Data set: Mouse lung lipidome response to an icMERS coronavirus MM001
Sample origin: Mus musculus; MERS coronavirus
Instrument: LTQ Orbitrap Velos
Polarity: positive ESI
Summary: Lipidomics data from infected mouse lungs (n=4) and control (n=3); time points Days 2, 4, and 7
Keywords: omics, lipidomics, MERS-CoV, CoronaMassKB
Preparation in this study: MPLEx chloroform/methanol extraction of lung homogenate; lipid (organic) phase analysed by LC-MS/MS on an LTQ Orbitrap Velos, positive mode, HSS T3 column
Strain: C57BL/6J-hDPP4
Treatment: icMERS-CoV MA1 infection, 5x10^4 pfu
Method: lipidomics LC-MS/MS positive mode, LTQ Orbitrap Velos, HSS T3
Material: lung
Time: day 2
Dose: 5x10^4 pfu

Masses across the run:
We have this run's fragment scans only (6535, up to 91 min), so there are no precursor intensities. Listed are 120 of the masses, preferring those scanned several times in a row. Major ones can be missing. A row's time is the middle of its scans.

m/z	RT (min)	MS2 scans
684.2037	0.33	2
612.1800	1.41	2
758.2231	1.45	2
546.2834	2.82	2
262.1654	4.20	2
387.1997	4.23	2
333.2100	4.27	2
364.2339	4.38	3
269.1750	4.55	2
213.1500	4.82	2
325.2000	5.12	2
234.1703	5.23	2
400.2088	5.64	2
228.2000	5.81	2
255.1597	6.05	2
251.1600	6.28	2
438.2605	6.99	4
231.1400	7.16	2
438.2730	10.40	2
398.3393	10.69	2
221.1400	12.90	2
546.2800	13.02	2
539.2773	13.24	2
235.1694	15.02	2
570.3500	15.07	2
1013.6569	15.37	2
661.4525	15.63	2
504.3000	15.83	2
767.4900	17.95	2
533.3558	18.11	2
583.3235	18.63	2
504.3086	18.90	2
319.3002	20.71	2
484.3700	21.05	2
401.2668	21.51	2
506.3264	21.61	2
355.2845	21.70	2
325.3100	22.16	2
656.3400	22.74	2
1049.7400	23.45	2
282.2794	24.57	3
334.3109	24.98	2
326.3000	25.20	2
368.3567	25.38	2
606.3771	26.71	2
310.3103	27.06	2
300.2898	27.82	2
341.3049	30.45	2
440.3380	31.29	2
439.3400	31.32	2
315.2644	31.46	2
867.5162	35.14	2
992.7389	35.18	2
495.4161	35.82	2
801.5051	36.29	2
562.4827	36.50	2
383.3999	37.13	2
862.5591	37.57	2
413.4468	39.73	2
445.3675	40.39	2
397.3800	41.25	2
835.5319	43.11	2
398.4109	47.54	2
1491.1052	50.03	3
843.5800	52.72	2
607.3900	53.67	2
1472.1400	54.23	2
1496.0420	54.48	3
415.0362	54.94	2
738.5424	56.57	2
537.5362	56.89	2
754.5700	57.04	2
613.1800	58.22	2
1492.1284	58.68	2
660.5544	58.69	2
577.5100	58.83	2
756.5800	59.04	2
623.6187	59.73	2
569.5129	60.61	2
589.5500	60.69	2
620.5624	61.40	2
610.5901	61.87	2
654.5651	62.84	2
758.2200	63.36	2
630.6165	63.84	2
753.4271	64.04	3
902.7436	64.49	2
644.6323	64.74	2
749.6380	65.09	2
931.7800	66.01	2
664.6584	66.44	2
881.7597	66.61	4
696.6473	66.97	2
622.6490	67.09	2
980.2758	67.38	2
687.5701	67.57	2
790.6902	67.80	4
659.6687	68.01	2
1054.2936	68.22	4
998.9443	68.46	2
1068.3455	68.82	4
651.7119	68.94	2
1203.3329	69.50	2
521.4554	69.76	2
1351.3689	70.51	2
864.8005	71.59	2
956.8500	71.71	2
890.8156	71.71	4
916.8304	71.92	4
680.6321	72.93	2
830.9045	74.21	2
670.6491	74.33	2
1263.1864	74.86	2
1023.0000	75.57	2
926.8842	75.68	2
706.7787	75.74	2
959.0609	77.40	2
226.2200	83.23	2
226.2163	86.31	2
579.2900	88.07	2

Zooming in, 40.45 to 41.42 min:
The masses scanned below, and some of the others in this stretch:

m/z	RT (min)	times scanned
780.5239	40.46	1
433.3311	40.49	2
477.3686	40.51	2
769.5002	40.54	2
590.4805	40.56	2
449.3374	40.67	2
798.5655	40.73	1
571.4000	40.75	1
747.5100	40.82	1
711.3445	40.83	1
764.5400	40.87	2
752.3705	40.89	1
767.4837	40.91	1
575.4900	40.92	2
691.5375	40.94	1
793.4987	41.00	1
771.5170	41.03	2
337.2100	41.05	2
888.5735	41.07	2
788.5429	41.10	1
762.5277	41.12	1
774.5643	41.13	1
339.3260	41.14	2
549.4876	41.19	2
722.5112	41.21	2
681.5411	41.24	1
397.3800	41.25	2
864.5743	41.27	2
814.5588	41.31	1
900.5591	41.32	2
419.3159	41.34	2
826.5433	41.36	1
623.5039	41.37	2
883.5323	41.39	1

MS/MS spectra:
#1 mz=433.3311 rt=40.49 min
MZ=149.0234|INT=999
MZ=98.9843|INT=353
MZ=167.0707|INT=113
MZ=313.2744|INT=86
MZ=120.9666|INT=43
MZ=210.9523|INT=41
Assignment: Assigned ions: 313.2744 C19H37O3+, 167.0707 C9H11O3+, 149.0234 C8H5O3+. Tentative composition C27H45O4+.
Ranked candidates for C27H44O4 [M+H]+:
  16% 2-O-decyl 1-O-nonyl benzene-1,2-dicarboxylate, CCCCCCCCCCOC(=O)c1ccccc1C(=O)OCCCCCCCCC
  84% something else

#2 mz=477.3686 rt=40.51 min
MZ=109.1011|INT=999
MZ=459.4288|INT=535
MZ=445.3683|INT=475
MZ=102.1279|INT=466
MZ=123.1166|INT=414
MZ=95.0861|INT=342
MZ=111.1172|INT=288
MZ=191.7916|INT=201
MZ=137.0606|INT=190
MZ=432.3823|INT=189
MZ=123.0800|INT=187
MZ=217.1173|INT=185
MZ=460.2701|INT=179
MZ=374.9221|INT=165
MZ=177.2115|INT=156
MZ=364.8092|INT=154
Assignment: Low-mass fragments fit 123.1166 C9H15+, 111.1172 C8H15+, 109.1011 C8H13+, 102.1279 C6H16N+, 95.0861 C7H11+.

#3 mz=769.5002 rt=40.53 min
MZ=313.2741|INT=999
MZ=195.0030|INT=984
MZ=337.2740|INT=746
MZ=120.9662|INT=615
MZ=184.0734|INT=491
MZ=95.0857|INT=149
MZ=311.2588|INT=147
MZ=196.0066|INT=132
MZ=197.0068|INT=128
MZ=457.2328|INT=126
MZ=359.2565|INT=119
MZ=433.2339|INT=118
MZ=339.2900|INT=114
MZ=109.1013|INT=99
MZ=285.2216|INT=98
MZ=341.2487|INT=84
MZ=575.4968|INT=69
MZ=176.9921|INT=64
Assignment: Low-mass fragments fit 109.1013 C8H13+, 95.0857 C7H11+.

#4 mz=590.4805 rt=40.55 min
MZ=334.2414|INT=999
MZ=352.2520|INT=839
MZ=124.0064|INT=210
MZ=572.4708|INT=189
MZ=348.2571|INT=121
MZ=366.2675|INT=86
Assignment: Fragment formulas: 352.2520 C17H38NO4S+, 334.2414 C17H36NO3S+. Level 3: C33H67NO5S | [M+H]+ | CCCCCCCCCCCCCCCC(O)C(CS(=O)(=O)O)NC(=O)CCCCCCCCCCCCCC or isomer The spectrum does not place double bonds or branches.

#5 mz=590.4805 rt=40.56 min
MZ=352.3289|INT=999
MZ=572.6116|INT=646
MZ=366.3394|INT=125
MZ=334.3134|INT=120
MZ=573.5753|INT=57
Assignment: The ion is C33H68NO5S+. This scan alone may not settle the call. Some main peaks are unassigned, so the spectrum may be mixed.

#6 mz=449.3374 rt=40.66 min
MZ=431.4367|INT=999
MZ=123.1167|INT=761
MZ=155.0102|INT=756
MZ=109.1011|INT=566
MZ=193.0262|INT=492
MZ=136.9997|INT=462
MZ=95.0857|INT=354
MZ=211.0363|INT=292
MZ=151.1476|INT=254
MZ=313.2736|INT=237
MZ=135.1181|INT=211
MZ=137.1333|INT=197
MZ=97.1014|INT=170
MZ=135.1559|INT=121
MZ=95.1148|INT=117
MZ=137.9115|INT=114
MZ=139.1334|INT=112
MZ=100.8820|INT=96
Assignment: Low-mass fragments fit 137.1333 C10H17+, 135.1181 C10H15+, 123.1167 C9H15+, 109.1011 C8H13+, 95.0857 C7H11+.

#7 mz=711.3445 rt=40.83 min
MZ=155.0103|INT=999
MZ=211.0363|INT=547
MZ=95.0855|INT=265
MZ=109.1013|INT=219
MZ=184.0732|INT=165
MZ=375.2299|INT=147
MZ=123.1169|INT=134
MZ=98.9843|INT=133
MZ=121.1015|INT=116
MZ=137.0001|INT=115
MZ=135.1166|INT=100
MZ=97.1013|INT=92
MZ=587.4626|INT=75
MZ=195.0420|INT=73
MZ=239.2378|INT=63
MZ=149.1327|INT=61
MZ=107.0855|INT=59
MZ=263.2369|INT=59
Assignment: Low-mass fragments fit 135.1166 C10H15+, 123.1169 C9H15+, 121.1015 C9H13+, 109.1013 C8H13+, 95.0855 C7H11+.

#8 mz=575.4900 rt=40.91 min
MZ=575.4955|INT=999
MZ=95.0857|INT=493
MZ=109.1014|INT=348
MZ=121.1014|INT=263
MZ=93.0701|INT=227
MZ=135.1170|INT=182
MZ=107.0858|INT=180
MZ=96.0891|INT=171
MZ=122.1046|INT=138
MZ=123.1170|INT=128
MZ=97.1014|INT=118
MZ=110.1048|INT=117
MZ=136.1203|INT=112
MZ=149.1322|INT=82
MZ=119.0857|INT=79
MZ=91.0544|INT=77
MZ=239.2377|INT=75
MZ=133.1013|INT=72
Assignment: Low-mass fragments fit 135.1170 C10H15+, 121.1014 C9H13+, 109.1014 C8H13+, 95.0857 C7H11+, 93.0701 C7H9+.

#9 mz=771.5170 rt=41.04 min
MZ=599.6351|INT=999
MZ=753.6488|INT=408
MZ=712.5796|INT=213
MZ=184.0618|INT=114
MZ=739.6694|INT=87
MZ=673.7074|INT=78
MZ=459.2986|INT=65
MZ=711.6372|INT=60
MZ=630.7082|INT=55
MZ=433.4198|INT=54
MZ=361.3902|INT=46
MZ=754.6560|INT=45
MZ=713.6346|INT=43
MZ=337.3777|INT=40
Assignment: The ion is C42H76O10P+. This scan alone may not settle the call. Some main peaks are unassigned, so the spectrum may be mixed.

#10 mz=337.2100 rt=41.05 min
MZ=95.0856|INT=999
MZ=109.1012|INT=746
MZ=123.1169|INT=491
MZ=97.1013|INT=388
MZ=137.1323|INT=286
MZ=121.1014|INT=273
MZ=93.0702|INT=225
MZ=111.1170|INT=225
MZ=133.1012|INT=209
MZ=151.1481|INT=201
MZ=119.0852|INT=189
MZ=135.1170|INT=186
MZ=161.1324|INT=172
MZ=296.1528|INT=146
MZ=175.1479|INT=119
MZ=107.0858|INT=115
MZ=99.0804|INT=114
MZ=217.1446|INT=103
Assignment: Low-mass fragments fit 137.1323 C10H17+, 123.1169 C9H15+, 109.1012 C8H13+, 97.1013 C7H13+, 95.0856 C7H11+. Tentative formulas, best first: C18H29N2O4+, score 0.10.

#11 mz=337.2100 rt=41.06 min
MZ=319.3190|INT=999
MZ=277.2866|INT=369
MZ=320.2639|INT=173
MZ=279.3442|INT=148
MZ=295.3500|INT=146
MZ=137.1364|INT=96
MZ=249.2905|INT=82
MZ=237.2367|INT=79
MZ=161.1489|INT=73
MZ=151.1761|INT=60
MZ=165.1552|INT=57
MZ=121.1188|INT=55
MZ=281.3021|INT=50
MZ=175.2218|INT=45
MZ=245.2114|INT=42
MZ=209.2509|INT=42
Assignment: Tentative composition C18H29N2O4+. This scan alone may not settle the call. Some main peaks are unassigned, so the spectrum may be mixed.

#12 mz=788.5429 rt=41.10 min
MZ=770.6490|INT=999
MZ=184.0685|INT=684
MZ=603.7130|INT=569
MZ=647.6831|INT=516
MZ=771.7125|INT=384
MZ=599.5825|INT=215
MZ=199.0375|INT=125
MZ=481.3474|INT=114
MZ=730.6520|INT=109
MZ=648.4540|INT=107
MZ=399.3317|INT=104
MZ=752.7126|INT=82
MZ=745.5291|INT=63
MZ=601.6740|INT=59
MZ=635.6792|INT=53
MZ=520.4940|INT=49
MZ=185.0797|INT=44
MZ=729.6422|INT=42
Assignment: Peaks explained: 481.3474 C28H50O4P+, 185.0797 C9H13O4+. Tentative composition C42H79NO10P+. Some main peaks are unassigned, so the spectrum may be mixed.

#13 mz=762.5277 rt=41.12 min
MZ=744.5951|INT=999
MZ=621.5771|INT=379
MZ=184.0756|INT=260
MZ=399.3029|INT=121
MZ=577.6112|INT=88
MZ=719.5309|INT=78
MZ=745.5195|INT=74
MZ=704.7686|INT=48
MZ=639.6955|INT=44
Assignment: Tentative composition C40H77NO10P+. Some main peaks are unassigned, so the spectrum may be mixed.

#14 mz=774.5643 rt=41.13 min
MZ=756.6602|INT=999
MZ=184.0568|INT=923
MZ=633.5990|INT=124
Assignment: Tentative composition C42H81NO9P+.

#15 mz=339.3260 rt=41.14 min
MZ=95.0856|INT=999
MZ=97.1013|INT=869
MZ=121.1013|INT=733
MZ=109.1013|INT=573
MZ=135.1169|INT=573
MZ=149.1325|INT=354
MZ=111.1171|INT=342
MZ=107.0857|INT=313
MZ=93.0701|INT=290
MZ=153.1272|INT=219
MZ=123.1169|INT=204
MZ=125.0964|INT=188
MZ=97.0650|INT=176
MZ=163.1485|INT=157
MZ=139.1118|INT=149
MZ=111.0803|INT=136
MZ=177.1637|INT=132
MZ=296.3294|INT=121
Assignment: Assigned ions: 149.1325 C11H17+, 135.1169 C10H15+, 121.1013 C9H13+, 109.1013 C8H13+, 97.1013 C7H13+, 95.0856 C7H11+. The ion is C22H43O2+.

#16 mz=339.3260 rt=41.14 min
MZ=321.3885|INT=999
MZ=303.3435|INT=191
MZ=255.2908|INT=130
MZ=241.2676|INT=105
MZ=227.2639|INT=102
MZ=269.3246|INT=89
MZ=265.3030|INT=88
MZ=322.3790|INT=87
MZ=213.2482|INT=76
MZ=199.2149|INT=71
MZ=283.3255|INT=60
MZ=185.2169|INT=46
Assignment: The ion is C22H43O2+. This scan alone may not settle the call. Some main peaks are unassigned, so the spectrum may be mixed.

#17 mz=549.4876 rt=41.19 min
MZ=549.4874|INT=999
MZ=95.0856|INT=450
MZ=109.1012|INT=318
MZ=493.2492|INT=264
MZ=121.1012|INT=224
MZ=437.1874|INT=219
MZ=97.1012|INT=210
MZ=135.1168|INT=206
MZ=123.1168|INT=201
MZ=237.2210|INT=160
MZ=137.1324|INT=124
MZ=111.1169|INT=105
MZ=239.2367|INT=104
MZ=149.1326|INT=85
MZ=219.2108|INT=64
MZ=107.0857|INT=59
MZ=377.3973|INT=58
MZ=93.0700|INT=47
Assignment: Fragment formulas: 121.1012 C9H13+, 109.1012 C8H13+, 95.0856 C7H11+. Ion C35H65O4+, likely [M+H-H2O]+ of C35H66O5; structure open.

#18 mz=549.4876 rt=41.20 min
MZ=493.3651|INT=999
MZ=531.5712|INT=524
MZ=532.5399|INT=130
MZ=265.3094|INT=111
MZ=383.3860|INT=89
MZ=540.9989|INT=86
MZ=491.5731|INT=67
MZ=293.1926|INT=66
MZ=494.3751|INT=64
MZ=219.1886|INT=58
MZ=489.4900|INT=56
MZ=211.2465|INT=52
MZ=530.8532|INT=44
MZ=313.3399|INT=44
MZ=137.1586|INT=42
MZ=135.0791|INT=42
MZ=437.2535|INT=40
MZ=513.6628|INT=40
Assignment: The ion is C35H65O4+. This scan alone may not settle the call.

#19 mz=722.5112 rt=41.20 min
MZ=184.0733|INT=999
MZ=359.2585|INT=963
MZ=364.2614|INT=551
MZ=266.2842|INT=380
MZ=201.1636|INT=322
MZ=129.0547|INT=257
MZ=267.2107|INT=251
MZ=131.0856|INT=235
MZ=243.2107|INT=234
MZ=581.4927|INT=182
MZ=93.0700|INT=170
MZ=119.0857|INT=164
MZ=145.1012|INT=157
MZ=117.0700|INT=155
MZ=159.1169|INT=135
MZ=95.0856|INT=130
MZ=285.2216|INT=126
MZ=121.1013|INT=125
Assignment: Fragment formulas: 359.2585 C23H35O3+, 266.2842 C18H36N+, 201.1636 C15H21+, 184.0733 C5H15NO4P+, 131.0856 C10H11+, 129.0547 C6H9O3+. The ion is C41H73NO7P+. Class: Glycerophospholipids.

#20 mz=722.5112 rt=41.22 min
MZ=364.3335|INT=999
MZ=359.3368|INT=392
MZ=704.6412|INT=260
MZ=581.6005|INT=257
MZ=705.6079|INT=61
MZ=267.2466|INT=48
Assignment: The ion is C41H73NO7P+. Class: Glycerophospholipids. This scan alone may not settle the call.

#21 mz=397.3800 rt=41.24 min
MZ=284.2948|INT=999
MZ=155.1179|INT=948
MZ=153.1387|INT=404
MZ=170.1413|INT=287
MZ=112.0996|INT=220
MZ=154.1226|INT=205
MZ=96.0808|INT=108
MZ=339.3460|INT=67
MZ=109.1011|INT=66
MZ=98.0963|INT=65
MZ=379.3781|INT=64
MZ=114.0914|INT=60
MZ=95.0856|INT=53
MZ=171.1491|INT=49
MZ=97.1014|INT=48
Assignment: Low-mass fragments fit 153.1387 C9H17N2+, 109.1011 C8H13+, 98.0963 C6H12N+, 96.0808 C6H10N+, 95.0856 C7H11+. Tentative formulas, best first: C24H49N2O2+, score 0.14.

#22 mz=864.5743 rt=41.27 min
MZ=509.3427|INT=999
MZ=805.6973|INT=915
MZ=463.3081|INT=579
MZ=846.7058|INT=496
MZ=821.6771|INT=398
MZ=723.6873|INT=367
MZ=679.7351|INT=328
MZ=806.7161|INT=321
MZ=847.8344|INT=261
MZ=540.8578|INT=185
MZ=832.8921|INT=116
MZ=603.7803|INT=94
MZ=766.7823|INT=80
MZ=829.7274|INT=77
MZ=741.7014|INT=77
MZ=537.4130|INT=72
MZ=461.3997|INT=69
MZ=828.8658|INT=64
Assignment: Tentative composition C48H83NO10P+. This scan alone may not settle the call. Some main peaks are unassigned, so the spectrum may be mixed.

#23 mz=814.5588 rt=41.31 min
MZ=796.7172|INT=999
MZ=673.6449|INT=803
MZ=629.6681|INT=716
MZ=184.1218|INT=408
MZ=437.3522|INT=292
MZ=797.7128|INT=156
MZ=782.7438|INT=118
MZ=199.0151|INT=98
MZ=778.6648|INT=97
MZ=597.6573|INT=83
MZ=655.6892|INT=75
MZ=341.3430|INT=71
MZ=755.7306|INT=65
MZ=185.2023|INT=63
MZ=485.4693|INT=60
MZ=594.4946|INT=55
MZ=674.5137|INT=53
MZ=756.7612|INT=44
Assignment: Assigned ions: 341.3430 C22H45O2+, 199.0151 C8H8O4P+. Tentative composition C44H81NO10P+. Some main peaks are unassigned, so the spectrum may be mixed.

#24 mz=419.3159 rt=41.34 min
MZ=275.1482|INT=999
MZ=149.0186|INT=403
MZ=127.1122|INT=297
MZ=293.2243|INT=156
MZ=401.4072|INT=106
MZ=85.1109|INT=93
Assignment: The ion is C26H43O4+. This scan alone may not settle the call. Some main peaks are unassigned, so the spectrum may be mixed.

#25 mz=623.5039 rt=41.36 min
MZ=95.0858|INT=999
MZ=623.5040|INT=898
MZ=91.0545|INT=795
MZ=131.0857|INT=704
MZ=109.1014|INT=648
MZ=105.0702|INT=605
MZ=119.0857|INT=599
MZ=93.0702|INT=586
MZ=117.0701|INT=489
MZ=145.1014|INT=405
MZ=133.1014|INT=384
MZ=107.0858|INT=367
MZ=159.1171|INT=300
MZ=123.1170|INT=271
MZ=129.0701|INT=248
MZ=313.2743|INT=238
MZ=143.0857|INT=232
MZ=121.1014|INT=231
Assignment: Fragments: 131.0857 C10H11+, 119.0857 C9H11+, 109.1014 C8H13+, 105.0702 C8H9+, 95.0858 C7H11+, 91.0545 C7H7+. The ion is C41H67O4+. Class: Glycerolipids.

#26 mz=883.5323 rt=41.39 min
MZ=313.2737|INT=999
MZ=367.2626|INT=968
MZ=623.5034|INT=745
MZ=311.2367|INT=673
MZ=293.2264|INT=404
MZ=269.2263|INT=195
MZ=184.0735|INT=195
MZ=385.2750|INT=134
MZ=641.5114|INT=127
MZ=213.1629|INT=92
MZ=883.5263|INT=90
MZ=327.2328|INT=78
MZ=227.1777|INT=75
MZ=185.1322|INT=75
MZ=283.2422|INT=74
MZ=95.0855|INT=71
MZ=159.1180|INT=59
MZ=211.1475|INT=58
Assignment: Lipid PI 38:6 (C47H79O13P, [M+H]+); chains and positions are not fixed.

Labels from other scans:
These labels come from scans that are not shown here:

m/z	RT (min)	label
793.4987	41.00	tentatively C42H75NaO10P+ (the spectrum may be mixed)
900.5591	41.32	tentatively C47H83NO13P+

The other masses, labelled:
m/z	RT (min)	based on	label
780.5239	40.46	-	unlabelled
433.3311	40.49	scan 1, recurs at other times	tentatively C27H45O4+ (perhaps background, or a peak's tail)
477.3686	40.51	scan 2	unlabelled
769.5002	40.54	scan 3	unlabelled
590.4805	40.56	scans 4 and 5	tentatively CCCCCCCCCCCCCCCC(O)C(CS(=O)(=O)O)NC(=O)CCCCCCCCCCCCCC or an isomer, C33H67NO5S [M+H]+
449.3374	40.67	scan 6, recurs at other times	unlabelled (perhaps background, or a peak's tail)
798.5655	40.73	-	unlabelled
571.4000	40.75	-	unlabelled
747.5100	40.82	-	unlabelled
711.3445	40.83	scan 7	unlabelled
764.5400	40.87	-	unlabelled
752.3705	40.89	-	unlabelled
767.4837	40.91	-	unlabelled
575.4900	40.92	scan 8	unlabelled
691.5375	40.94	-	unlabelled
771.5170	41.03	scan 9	probably C42H76O10P+ (the spectrum may be mixed)
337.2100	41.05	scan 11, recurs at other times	tentatively C18H29N2O4+ (the spectrum may be mixed) (perhaps background, or a peak's tail)
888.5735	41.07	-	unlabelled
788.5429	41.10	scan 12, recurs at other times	tentatively C42H79NO10P+ (the spectrum may be mixed) (perhaps background, or a peak's tail)
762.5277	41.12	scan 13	tentatively C40H77NO10P+ (the spectrum may be mixed)
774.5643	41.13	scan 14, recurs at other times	tentatively C42H81NO9P+ (perhaps background, or a peak's tail)
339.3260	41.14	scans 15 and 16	C22H43O2+
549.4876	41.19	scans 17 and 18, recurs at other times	probably C35H66O5 [M+H-H2O]+ (perhaps background, or a peak's tail)
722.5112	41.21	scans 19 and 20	C41H73NO7P+
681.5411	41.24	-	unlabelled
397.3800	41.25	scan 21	unlabelled
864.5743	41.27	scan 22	tentatively C48H83NO10P+ (the spectrum may be mixed)
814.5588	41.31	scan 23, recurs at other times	tentatively C44H81NO10P+ (the spectrum may be mixed) (perhaps background, or a peak's tail)
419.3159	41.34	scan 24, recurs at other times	probably C26H43O4+ (the spectrum may be mixed) (perhaps background, or a peak's tail)
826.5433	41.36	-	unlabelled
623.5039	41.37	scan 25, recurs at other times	C41H67O4+ (perhaps background, or a peak's tail)
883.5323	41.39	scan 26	PI 38:6, C47H79O13P [M+H]+